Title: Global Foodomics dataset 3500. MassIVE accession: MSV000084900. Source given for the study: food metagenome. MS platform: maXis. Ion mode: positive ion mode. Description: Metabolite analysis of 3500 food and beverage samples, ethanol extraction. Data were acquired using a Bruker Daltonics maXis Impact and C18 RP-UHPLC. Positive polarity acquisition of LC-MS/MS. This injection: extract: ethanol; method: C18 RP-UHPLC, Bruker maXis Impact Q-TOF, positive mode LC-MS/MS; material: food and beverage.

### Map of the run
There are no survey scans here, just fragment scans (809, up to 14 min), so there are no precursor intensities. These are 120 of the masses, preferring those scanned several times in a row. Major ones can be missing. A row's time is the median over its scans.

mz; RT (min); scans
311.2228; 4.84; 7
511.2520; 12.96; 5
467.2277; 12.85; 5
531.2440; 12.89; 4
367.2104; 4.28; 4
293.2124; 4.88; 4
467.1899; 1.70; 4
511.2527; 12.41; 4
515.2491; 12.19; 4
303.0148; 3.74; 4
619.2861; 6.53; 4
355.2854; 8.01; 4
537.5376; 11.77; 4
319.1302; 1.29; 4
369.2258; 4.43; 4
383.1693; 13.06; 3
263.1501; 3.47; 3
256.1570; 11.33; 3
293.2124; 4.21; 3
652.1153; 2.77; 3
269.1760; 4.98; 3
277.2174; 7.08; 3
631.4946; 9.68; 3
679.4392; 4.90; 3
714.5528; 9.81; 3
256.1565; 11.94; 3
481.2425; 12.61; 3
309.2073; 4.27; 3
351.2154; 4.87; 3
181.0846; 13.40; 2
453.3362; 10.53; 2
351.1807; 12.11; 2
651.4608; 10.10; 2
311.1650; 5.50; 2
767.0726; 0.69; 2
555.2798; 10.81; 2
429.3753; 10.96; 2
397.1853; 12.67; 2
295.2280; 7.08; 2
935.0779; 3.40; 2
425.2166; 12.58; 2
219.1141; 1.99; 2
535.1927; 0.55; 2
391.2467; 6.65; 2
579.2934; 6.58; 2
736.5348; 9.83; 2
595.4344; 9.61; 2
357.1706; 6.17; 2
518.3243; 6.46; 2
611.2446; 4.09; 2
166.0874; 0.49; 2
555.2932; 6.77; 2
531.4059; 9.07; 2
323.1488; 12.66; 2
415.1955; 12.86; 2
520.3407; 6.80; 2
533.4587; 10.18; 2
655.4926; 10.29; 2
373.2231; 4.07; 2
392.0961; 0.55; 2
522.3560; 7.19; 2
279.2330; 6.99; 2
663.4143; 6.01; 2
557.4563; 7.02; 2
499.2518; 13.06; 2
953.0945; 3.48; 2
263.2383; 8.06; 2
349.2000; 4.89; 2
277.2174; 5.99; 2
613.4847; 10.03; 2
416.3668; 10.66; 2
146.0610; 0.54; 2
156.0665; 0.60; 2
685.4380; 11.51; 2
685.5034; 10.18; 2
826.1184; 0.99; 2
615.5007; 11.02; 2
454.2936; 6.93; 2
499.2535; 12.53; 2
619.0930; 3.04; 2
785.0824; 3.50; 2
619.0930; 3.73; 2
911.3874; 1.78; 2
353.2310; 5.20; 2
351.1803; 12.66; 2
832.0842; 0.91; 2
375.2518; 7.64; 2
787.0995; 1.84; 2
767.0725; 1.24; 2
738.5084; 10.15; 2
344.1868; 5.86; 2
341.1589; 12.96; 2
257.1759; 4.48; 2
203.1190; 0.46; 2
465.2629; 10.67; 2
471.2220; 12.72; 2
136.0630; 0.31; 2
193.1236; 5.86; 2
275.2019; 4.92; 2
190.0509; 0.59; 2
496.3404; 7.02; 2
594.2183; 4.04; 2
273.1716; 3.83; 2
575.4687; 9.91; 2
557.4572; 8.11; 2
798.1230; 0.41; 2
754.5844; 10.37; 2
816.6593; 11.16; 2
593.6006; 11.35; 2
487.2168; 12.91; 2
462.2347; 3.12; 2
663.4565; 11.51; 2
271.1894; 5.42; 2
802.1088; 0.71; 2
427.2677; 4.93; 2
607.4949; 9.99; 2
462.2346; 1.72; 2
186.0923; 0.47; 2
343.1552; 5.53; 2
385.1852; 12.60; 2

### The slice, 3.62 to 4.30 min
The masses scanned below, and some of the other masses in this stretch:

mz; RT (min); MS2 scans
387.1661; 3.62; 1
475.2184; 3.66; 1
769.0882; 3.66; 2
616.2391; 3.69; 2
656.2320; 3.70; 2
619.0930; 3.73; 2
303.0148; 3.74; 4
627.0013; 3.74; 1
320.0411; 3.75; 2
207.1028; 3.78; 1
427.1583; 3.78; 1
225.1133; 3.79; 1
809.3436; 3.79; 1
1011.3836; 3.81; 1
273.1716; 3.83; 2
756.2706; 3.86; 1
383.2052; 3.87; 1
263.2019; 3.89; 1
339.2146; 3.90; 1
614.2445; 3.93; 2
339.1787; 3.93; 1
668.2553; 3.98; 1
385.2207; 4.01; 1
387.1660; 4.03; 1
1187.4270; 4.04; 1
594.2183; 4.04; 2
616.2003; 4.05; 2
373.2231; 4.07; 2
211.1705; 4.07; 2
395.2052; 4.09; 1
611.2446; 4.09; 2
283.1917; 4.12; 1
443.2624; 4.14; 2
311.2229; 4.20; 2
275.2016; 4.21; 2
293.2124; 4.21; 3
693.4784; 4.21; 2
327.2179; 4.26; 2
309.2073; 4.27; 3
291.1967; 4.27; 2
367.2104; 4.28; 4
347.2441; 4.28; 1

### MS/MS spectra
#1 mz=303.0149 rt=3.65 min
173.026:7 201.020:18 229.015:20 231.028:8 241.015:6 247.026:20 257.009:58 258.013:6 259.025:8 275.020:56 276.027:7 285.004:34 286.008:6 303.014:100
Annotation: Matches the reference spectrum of Ellagic acid. Formula C14H6O8, ion [M+H]+, structure O=c1oc2c(O)c(O)cc3c(=O)oc4c(O)c(O)cc1c4c23.
Fragment ions:
303.014 = C14H7O8+ (precursor)
275.020 = C13H7O7+ (CO lost)
259.025 = C13H7O6+ (CO2 lost)
247.026 = C12H7O6+ (C2O2 lost)

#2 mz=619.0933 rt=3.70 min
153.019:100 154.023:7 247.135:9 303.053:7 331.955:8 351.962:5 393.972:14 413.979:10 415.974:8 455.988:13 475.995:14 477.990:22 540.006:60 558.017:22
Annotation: Likely inorganic or metal-containing ion. This scan alone may not settle the call.

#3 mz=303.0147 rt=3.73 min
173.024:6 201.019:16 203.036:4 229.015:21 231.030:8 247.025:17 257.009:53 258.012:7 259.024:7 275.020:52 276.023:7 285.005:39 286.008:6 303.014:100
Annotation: Ellagic acid, C14H6O8, [M+H]+, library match (level 2). SMILES O=c1oc2c(O)c(O)cc3c(=O)oc4c(O)c(O)cc1c4c23.
Fragment ions:
303.014 = C14H7O8+ (precursor)
275.020 = C13H7O7+ (CO lost)
259.024 = C13H7O6+ (CO2 lost)
247.025 = C12H7O6+ (C2O2 lost)
231.030 = C12H7O5+ (C2O3 lost)
203.036 = C11H7O4+ (C3O4 lost)

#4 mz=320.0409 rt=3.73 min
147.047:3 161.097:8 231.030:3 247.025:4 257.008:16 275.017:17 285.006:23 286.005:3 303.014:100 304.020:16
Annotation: Appears at about the same time as scan 1, and together they fit one molecule, C14H6O8, as [M+H]+ there and [M+NH4]+ here. So this ion is probably C14H10NO8+.

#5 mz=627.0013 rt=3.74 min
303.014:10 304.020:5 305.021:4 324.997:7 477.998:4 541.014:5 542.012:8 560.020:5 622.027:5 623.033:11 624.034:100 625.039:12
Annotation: The ion is C28H12NaO16+. This ion alone may not settle the call. Much of the strong signal is not assigned to this ion.

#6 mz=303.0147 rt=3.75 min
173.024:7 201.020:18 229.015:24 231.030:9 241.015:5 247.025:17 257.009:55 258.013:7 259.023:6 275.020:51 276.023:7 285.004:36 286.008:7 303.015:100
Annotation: Neutral formula C14H6O8 ([M+H]+); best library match Ellagic acid, SMILES O=c1oc2c(O)c(O)cc3c(=O)oc4c(O)c(O)cc1c4c23.
Fragment ions:
303.015 = C14H7O8+ (precursor)
275.020 = C13H7O7+ (CO lost)
247.025 = C12H7O6+ (C2O2 lost)
231.030 = C12H7O5+ (C2O3 lost)

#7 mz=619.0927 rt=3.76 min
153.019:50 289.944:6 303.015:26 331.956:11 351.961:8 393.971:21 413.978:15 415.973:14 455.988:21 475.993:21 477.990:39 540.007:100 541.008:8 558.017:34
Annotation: Likely inorganic or metal-containing ion.

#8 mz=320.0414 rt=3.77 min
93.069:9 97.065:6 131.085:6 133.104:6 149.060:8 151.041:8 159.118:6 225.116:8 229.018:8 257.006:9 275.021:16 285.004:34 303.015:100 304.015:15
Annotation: Appears at about the same time as scan 1, and the two masses fit one molecule, C14H6O8, as [M+H]+ there and [M+NH4]+ here. [M+NH4]+ of C14H6O8; best candidate, uncertain: Ellagic acid, O=c1oc2c(O)c(O)cc3c(=O)oc4c(O)c(O)cc1c4c23.
Fragment ions:
275.021 = C13H7O7+ (CH3NO lost)
151.041 = C8H7O3+ (C6H3NO5 lost)
Candidates for C14H6O8 [M+NH4]+, with the chance of each:
Ellagic acid, O=c1oc2c(O)c(O)cc3c(=O)oc4c(O)c(O)cc1c4c23: 0.52
other: 0.48

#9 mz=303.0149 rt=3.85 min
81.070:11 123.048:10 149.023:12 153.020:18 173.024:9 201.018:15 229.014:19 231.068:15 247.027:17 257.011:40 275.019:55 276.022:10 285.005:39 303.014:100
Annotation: The ion is C14H7O8+.

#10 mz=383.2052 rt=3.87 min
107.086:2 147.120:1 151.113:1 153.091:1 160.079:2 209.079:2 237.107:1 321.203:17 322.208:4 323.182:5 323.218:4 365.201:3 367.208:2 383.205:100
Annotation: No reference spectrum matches. No formula scored well. Small ions: 107.086 C8H11+.

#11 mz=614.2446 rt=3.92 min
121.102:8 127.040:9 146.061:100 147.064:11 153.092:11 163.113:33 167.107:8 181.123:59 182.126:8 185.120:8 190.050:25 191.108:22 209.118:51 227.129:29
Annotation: Ion formula probably C28H40NO14+.
Fragment ions:
227.129 = C12H19O4+
209.118 = C12H17O3+
191.108 = C12H15O2+
190.050 = C10H8NO3+
185.120 = C10H17O3+
181.123 = C11H17O2+
163.113 = C11H15O+
153.092 = C9H13O2+
146.061 = C9H8NO+
127.040 = C6H7O3+
121.102 = C9H13+

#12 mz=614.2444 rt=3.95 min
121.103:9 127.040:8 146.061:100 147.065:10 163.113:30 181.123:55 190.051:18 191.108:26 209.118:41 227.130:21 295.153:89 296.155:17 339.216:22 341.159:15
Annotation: Ion formula probably C28H40NO14+.
Fragment ions:
227.130 = C12H19O4+
209.118 = C12H17O3+
191.108 = C12H15O2+
190.051 = C10H8NO3+
181.123 = C11H17O2+
163.113 = C11H15O+
146.061 = C9H8NO+
127.040 = C6H7O3+
121.103 = C9H13+

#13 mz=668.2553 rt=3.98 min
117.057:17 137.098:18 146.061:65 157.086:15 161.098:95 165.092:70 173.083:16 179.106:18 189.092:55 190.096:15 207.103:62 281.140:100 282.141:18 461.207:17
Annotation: Ion formula probably C31H42NO15+.
Fragment ions:
461.207 = C21H33O11+
281.140 = C15H21O5+
207.103 = C12H15O3+
189.092 = C12H13O2+
173.083 = C8H13O4+
165.092 = C10H13O2+
161.098 = C11H13O+
157.086 = C8H13O3+
146.061 = C9H8NO+
137.098 = C9H13O+

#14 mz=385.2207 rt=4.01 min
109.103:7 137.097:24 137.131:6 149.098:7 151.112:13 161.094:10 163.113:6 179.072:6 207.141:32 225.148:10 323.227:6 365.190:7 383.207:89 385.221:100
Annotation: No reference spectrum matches. Tentative formulas, best first: C18H34NaO7+ 0.15. Small ions: 149.098 C10H13O+, 109.103 C8H13+.

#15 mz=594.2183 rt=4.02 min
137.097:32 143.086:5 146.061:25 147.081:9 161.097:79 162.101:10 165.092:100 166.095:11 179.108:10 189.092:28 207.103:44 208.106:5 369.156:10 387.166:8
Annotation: [M+H]+ of C28H35NO13; probably CC(=CC=CCC(C)C(O)CC(=O)O)C(=O)OCC1OC(OC2(C(=O)O)CC(=O)Nc3ccccc32)C(O)C(O)C1O or a near isomer.
Fragment ions:
387.166 = C18H27O9+
369.156 = C18H25O8+
207.103 = C12H15O3+
189.092 = C12H13O2+
179.108 = C11H15O2+
165.092 = C10H13O2+
161.097 = C11H13O+
147.081 = C10H11O+
146.061 = C9H8NO+
143.086 = C11H11+
137.097 = C9H13O+

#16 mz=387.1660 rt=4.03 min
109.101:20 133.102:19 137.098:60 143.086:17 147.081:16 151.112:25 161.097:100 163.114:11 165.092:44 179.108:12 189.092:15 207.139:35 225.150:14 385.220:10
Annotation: Ion C18H27O9+, likely [M+H]+ of C18H26O9; structure open.
Fragment ions:
225.150 = C13H21O3+ (C5H6O6 lost)
207.139 = C13H19O2+ (C5H8O7 lost)
189.092 = C12H13O2+ (C6H14O7 lost)
179.108 = C11H15O2+
165.092 = C10H13O2+
163.114 = C11H15O+
161.097 = C11H13O+
151.112 = C10H15O+
147.081 = C10H11O+
143.086 = C11H11+
137.098 = C9H13O+
133.102 = C10H13+
109.101 = C8H13+

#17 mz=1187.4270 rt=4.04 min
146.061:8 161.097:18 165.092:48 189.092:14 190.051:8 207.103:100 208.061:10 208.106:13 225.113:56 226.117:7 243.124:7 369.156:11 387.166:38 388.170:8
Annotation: Appears at about the same time as scan 15, and together they fit one molecule, C28H35NO13, as [M+H]+ there and [2M+H]+ here. So this ion is probably C56H71N2O26+.
Fragment ions:
243.124 = C12H19O5+
225.113 = C12H17O4+
208.061 = C10H10NO4+
207.103 = C12H15O3+
190.051 = C10H8NO3+
189.092 = C12H13O2+
165.092 = C10H13O2+
161.097 = C11H13O+
146.061 = C9H8NO+

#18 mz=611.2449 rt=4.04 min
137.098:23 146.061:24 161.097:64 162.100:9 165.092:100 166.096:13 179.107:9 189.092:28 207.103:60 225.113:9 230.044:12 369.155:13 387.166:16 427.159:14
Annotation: Appears at about the same time as scan 15, and together they fit one molecule, C28H35NO13, as [M+H]+ there and [M+NH4]+ here. [M+NH4]+ of C28H35NO13; a weak lead is CC(=CC=CCC(C)C(O)CC(=O)O)C(=O)OCC1OC(OC2(C(=O)O)CC(=O)Nc3ccccc32)C(O)C(O)C1O or something close to it. Class: Saccharolipids.
Fragment ions:
427.159 = C15H27N2O12+ (C13H12O lost)
230.044 = C9H10O7+•
225.113 = C12H17O4+
207.103 = C12H15O3+
189.092 = C12H13O2+
179.107 = C11H15O2+
165.092 = C10H13O2+
161.097 = C11H13O+
146.061 = C9H8NO+
137.098 = C9H13O+
Candidates for C28H35NO13 [M+NH4]+, with the chance of each:
CC(=CC=CCC(C)C(O)CC(=O)O)C(=O)OCC1OC(OC2(C(=O)O)CC(=O)Nc3ccccc32)C(O)C(O)C1O: 0.40
other: 0.60

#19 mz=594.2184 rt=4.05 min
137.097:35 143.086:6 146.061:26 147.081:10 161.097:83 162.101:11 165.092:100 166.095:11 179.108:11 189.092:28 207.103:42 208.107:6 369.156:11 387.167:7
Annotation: [M+H]+ of C28H35NO13; probably CC(=CC=CCC(C)C(O)CC(=O)O)C(=O)OCC1OC(OC2(C(=O)O)CC(=O)Nc3ccccc32)C(O)C(O)C1O or a near isomer.
Fragment ions:
387.167 = C18H27O9+
369.156 = C18H25O8+
207.103 = C12H15O3+
189.092 = C12H13O2+
179.108 = C11H15O2+
165.092 = C10H13O2+
161.097 = C11H13O+
147.081 = C10H11O+
146.061 = C9H8NO+
143.086 = C11H11+
137.097 = C9H13O+

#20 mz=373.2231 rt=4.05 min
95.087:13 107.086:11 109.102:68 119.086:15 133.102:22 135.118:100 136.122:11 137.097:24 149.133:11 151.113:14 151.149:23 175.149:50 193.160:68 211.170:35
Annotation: Ion C19H33O7+, likely [M+H]+ of C19H32O7; structure open. Class: Fatty Acyls.
Fragment ions:
211.170 = C13H23O2+ (C6H10O5 lost)
193.160 = C13H21O+ (C6H12O6 lost)
175.149 = C13H19+ (C6H14O7 lost)
151.149 = C11H19+
151.113 = C10H15O+
149.133 = C11H17+
137.097 = C9H13O+
135.118 = C10H15+
133.102 = C10H13+
119.086 = C9H11+
109.102 = C8H13+
107.086 = C8H11+
95.087 = C7H11+
Candidates for C19H32O7 [M+H]+, with the chance of each:
CC1=CC(=O)CC(C)(C)C1CCC(C)OC1OC(CO)C(O)C(O)C1O: 0.12
other: 0.88

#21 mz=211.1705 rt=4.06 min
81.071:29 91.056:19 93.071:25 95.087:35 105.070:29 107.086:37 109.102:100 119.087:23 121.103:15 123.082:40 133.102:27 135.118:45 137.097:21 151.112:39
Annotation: The ion is C13H23O2+.
Fragment ions:
137.097 = C9H13O+ (C4H10O lost)
135.118 = C10H15+ (C3H8O2 lost)
133.102 = C10H13+
109.102 = C8H13+ (C5H10O2 lost)
107.086 = C8H11+ (C5H12O2 lost)
95.087 = C7H11+ (C6H12O2 lost)
93.071 = C7H9+ (C6H14O2 lost)
91.056 = C7H7+
81.071 = C6H9+ (C7H14O2 lost)

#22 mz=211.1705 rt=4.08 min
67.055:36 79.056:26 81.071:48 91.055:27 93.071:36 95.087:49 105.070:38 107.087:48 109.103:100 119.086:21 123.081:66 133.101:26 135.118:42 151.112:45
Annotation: The ion is C13H23O2+.
Fragment ions:
135.118 = C10H15+ (C3H8O2 lost)
109.103 = C8H13+ (C5H10O2 lost)
107.087 = C8H11+ (C5H12O2 lost)
105.070 = C8H9+
95.087 = C7H11+ (C6H12O2 lost)
93.071 = C7H9+ (C6H14O2 lost)
91.055 = C7H7+
81.071 = C6H9+ (C7H14O2 lost)
67.055 = C5H7+ (C8H16O2 lost)

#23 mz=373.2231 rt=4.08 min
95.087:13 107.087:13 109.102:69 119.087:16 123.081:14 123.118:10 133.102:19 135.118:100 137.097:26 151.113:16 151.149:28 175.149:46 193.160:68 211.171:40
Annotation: Ion C19H33O7+, likely [M+H]+ of C19H32O7; structure open. Class: Fatty Acyls.
Fragment ions:
211.171 = C13H23O2+ (C6H10O5 lost)
193.160 = C13H21O+ (C6H12O6 lost)
175.149 = C13H19+ (C6H14O7 lost)
151.149 = C11H19+
151.113 = C10H15O+
137.097 = C9H13O+
135.118 = C10H15+
133.102 = C10H13+
123.118 = C9H15+
119.087 = C9H11+
109.102 = C8H13+
107.087 = C8H11+
95.087 = C7H11+
Candidates for C19H32O7 [M+H]+, with the chance of each:
CC1=CC(=O)CC(C)(C)C1CCC(C)OC1OC(CO)C(O)C(O)C1O: 0.12
other: 0.88

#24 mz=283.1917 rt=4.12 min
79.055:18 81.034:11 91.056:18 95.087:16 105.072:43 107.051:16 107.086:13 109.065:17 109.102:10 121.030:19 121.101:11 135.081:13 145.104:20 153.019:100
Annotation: The ion is C16H27O4+.

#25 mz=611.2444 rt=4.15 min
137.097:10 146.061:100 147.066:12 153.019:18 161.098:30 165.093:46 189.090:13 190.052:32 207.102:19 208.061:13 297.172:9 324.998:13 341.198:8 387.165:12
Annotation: Elutes with scan 15, and the two masses fit one molecule, C28H35NO13, as [M+H]+ there and [M+NH4]+ here. That would make the ion C28H39N2O13+.
Fragment ions:
387.165 = C13H27N2O11+
341.198 = C18H29O6+
297.172 = C16H25O5+
207.102 = C12H15O3+
190.052 = C10H8NO3+
165.093 = C10H13O2+
161.098 = C11H13O+
153.019 = C7H5O4+
146.061 = C9H8NO+
137.097 = C9H13O+
Candidates for C28H35NO13 [M+NH4]+, with the chance of each:
CC(=CC=CCC(C)C(O)CC(=O)O)C(=O)OCC1OC(OC2(C(=O)O)CC(=O)Nc3ccccc32)C(O)C(O)C1O: 0.41
other: 0.59

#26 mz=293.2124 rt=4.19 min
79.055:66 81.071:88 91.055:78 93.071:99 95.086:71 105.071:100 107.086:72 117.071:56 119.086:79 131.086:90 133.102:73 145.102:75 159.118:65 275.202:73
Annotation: The ion is C18H29O3+.
Fragment ions:
275.202 = C18H27O2+ (H2O lost)
159.118 = C12H15+ (C6H14O3 lost)
145.102 = C11H13+ (C7H16O3 lost)
133.102 = C10H13+ (C8H16O3 lost)
131.086 = C10H11+ (C8H18O3 lost)
119.086 = C9H11+ (C9H18O3 lost)
117.071 = C9H9+ (C9H20O3 lost)
107.086 = C8H11+ (C10H18O3 lost)
105.071 = C8H9+ (C10H20O3 lost)
95.086 = C7H11+ (C11H18O3 lost)
93.071 = C7H9+
91.055 = C7H7+
81.071 = C6H9+
79.055 = C6H7+

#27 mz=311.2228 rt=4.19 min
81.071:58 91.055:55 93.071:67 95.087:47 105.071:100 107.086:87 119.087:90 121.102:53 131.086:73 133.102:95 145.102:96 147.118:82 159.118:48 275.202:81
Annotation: The ion is C18H31O4+.
Fragment ions:
275.202 = C18H27O2+ (2 H2O lost)
159.118 = C12H15+
147.118 = C11H15+ (C7H16O4 lost)
145.102 = C11H13+
133.102 = C10H13+ (C8H18O4 lost)
131.086 = C10H11+
121.102 = C9H13+ (C9H18O4 lost)
119.087 = C9H11+ (C9H20O4 lost)
107.086 = C8H11+
105.071 = C8H9+
95.087 = C7H11+
93.071 = C7H9+
91.055 = C7H7+
81.071 = C6H9+

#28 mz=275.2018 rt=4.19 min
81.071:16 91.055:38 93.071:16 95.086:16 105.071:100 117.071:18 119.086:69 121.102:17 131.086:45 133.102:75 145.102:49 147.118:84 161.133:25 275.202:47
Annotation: The ion is C18H27O2+. Class: Fatty Acyls. Possibly formed in the source.
Fragment ions:
275.202 = C18H27O2+ (precursor)
147.118 = C11H15+ (C7H12O2 lost)
145.102 = C11H13+ (C7H14O2 lost)
133.102 = C10H13+ (C8H14O2 lost)
131.086 = C10H11+ (C8H16O2 lost)
121.102 = C9H13+ (C9H14O2 lost)
119.086 = C9H11+ (C9H16O2 lost)
117.071 = C9H9+ (C9H18O2 lost)
105.071 = C8H9+ (C10H18O2 lost)
95.086 = C7H11+ (C11H16O2 lost)
93.071 = C7H9+ (C11H18O2 lost)
91.055 = C7H7+ (C11H20O2 lost)
81.071 = C6H9+ (C12H18O2 lost)

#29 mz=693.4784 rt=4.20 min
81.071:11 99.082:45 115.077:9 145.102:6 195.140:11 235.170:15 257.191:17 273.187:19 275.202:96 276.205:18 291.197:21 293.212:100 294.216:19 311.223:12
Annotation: The ion is C36H69O12+.
Fragment ions:
311.223 = C18H31O4+
293.212 = C18H29O3+
291.197 = C18H27O3+
275.202 = C18H27O2+
273.187 = C18H25O2+
257.191 = C18H25O+
235.170 = C15H23O2+
195.140 = C12H19O2+
145.102 = C11H13+
115.077 = C6H11O2+
99.082 = C6H11O+
81.071 = C6H9+
Candidates for C18H34O6 [2M+H]+, with the chance of each:
Phloionic acid, O=C(O)CCCCCCCC(O)C(O)CCCCCCCC(=O)O: 0.20
other: 0.80

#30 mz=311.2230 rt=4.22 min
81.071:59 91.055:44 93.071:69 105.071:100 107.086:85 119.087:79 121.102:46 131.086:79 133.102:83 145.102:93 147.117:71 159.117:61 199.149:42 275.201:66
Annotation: The ion is C18H31O4+.
Fragment ions:
275.201 = C18H27O2+ (2 H2O lost)
199.149 = C15H19+
159.117 = C12H15+
147.117 = C11H15+ (C7H16O4 lost)
145.102 = C11H13+
133.102 = C10H13+ (C8H18O4 lost)
131.086 = C10H11+
121.102 = C9H13+ (C9H18O4 lost)
119.087 = C9H11+ (C9H20O4 lost)
107.086 = C8H11+
105.071 = C8H9+
93.071 = C7H9+
91.055 = C7H7+
81.071 = C6H9+

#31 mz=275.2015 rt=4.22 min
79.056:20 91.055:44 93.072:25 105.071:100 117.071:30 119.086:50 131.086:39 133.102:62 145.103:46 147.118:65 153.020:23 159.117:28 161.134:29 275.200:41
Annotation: The ion is C18H27O2+. Possibly formed in the source.
Fragment ions:
275.200 = C18H27O2+ (precursor)
161.134 = C12H17+ (C6H10O2 lost)
147.118 = C11H15+ (C7H12O2 lost)
145.103 = C11H13+ (C7H14O2 lost)
133.102 = C10H13+ (C8H14O2 lost)
131.086 = C10H11+ (C8H16O2 lost)
119.086 = C9H11+ (C9H16O2 lost)
117.071 = C9H9+ (C9H18O2 lost)
105.071 = C8H9+ (C10H18O2 lost)
93.072 = C7H9+ (C11H18O2 lost)
91.055 = C7H7+ (C11H20O2 lost)
79.056 = C6H7+ (C12H20O2 lost)

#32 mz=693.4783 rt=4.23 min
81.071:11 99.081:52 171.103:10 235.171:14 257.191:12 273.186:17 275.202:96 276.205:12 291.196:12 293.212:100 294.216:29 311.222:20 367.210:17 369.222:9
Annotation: The ion is C36H69O12+.
Fragment ions:
367.210 = C27H27O+
293.212 = C18H29O3+
275.202 = C18H27O2+
273.186 = C18H25O2+
257.191 = C18H25O+
235.171 = C15H23O2+
171.103 = C9H15O3+
99.081 = C6H11O+
81.071 = C6H9+
Candidates for C18H34O6 [2M+H]+, with the chance of each:
Phloionic acid, O=C(O)CCCCCCCC(O)C(O)CCCCCCCC(=O)O: 0.20
other: 0.80

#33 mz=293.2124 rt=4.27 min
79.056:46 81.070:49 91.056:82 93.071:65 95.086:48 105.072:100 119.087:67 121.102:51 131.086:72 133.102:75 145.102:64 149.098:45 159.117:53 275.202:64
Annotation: The ion is C18H29O3+.
Fragment ions:
275.202 = C18H27O2+ (H2O lost)
159.117 = C12H15+ (C6H14O3 lost)
149.098 = C10H13O+ (C8H16O2 lost)
145.102 = C11H13+ (C7H16O3 lost)
133.102 = C10H13+ (C8H16O3 lost)
131.086 = C10H11+ (C8H18O3 lost)
121.102 = C9H13+ (C9H16O3 lost)
119.087 = C9H11+ (C9H18O3 lost)
105.072 = C8H9+ (C10H20O3 lost)
95.086 = C7H11+ (C11H18O3 lost)
93.071 = C7H9+
91.056 = C7H7+
81.070 = C6H9+
79.056 = C6H7+

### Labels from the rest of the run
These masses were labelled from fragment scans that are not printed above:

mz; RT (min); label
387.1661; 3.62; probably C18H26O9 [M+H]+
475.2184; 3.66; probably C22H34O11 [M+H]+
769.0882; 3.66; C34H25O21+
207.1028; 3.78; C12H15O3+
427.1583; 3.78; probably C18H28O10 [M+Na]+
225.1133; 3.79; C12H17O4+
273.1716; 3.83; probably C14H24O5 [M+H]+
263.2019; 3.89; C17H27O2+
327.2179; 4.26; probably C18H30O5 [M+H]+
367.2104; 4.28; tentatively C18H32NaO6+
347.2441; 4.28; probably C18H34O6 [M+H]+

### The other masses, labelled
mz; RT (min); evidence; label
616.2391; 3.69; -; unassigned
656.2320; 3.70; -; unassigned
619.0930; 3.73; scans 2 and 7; probably an inorganic or metal-containing ion
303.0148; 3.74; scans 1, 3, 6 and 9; putatively Ellagic acid, C14H6O8 [M+H]+
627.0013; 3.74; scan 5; probably C28H12NaO16+ (the spectrum may be mixed)
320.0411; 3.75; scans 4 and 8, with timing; probably [M+NH4]+ of the molecule that gives 303.0148 (putatively Ellagic acid)
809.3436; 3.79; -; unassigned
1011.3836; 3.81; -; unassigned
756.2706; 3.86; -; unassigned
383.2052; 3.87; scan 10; unassigned
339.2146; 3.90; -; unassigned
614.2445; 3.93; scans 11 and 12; tentatively C28H40NO14+
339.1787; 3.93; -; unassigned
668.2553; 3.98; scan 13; tentatively C31H42NO15+
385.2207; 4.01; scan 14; unassigned
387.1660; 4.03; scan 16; probably C18H26O9 [M+H]+
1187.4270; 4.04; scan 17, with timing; probably [2M+H]+ of the molecule that gives 594.2183 (C28H35NO13)
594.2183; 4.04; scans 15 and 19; likely CC(=CC=CCC(C)C(O)CC(=O)O)C(=O)OCC1OC(OC2(C(=O)O)CC(=O)Nc3ccccc32)C(O)C(O)C1O or an isomer, C28H35NO13 [M+H]+
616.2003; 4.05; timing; probably [M+Na]+ of the molecule that gives 594.2183 (C28H35NO13)
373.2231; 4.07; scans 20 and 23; probably C19H32O7 [M+H]+
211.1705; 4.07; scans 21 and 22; C13H23O2+
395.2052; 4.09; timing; probably [M+Na]+ of the molecule that gives 373.2231 (C19H32O7)
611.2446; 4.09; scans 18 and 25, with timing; probably [M+NH4]+ of the molecule that gives 594.2183 (C28H35NO13)
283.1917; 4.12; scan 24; probably C16H27O4+
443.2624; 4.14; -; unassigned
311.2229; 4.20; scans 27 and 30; C18H31O4+
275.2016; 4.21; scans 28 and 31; C18H27O2+
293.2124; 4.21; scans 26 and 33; C18H29O3+
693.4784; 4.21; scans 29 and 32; C36H69O12+
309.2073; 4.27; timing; probably [M+H-H2O]+ of the molecule that gives 327.2179 (C18H30O5)
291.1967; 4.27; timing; probably [M+H-2H2O]+ of the molecule that gives 327.2179 (C18H30O5)

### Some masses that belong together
- At 3.74 min, 2 masses probably come from one molecule, putatively Ellagic acid (C14H6O8): 303.0148 [M+H]+ and 320.0411 [M+NH4]+.
- At 4.04 min, 4 masses probably come from one molecule, likely CC(=CC=CCC(C)C(O)CC(=O)O)C(=O)OCC1OC(OC2(C(=O)O)CC(=O)Nc3ccccc32)C(O)C(O)C1O or an isomer (C28H35NO13): 594.2183 [M+H]+, 616.2003 [M+Na]+, 611.2446 [M+NH4]+ and 1187.4270 [2M+H]+.
- At 4.07 min, 2 masses probably come from one molecule, C19H32O7: 373.2231 [M+H]+ and 395.2052 [M+Na]+.
- At 4.26 min, 3 masses probably come from one molecule, C18H30O5: 327.2179 [M+H]+, 309.2073 [M+H-H2O]+ and 291.1967 [M+H-2H2O]+.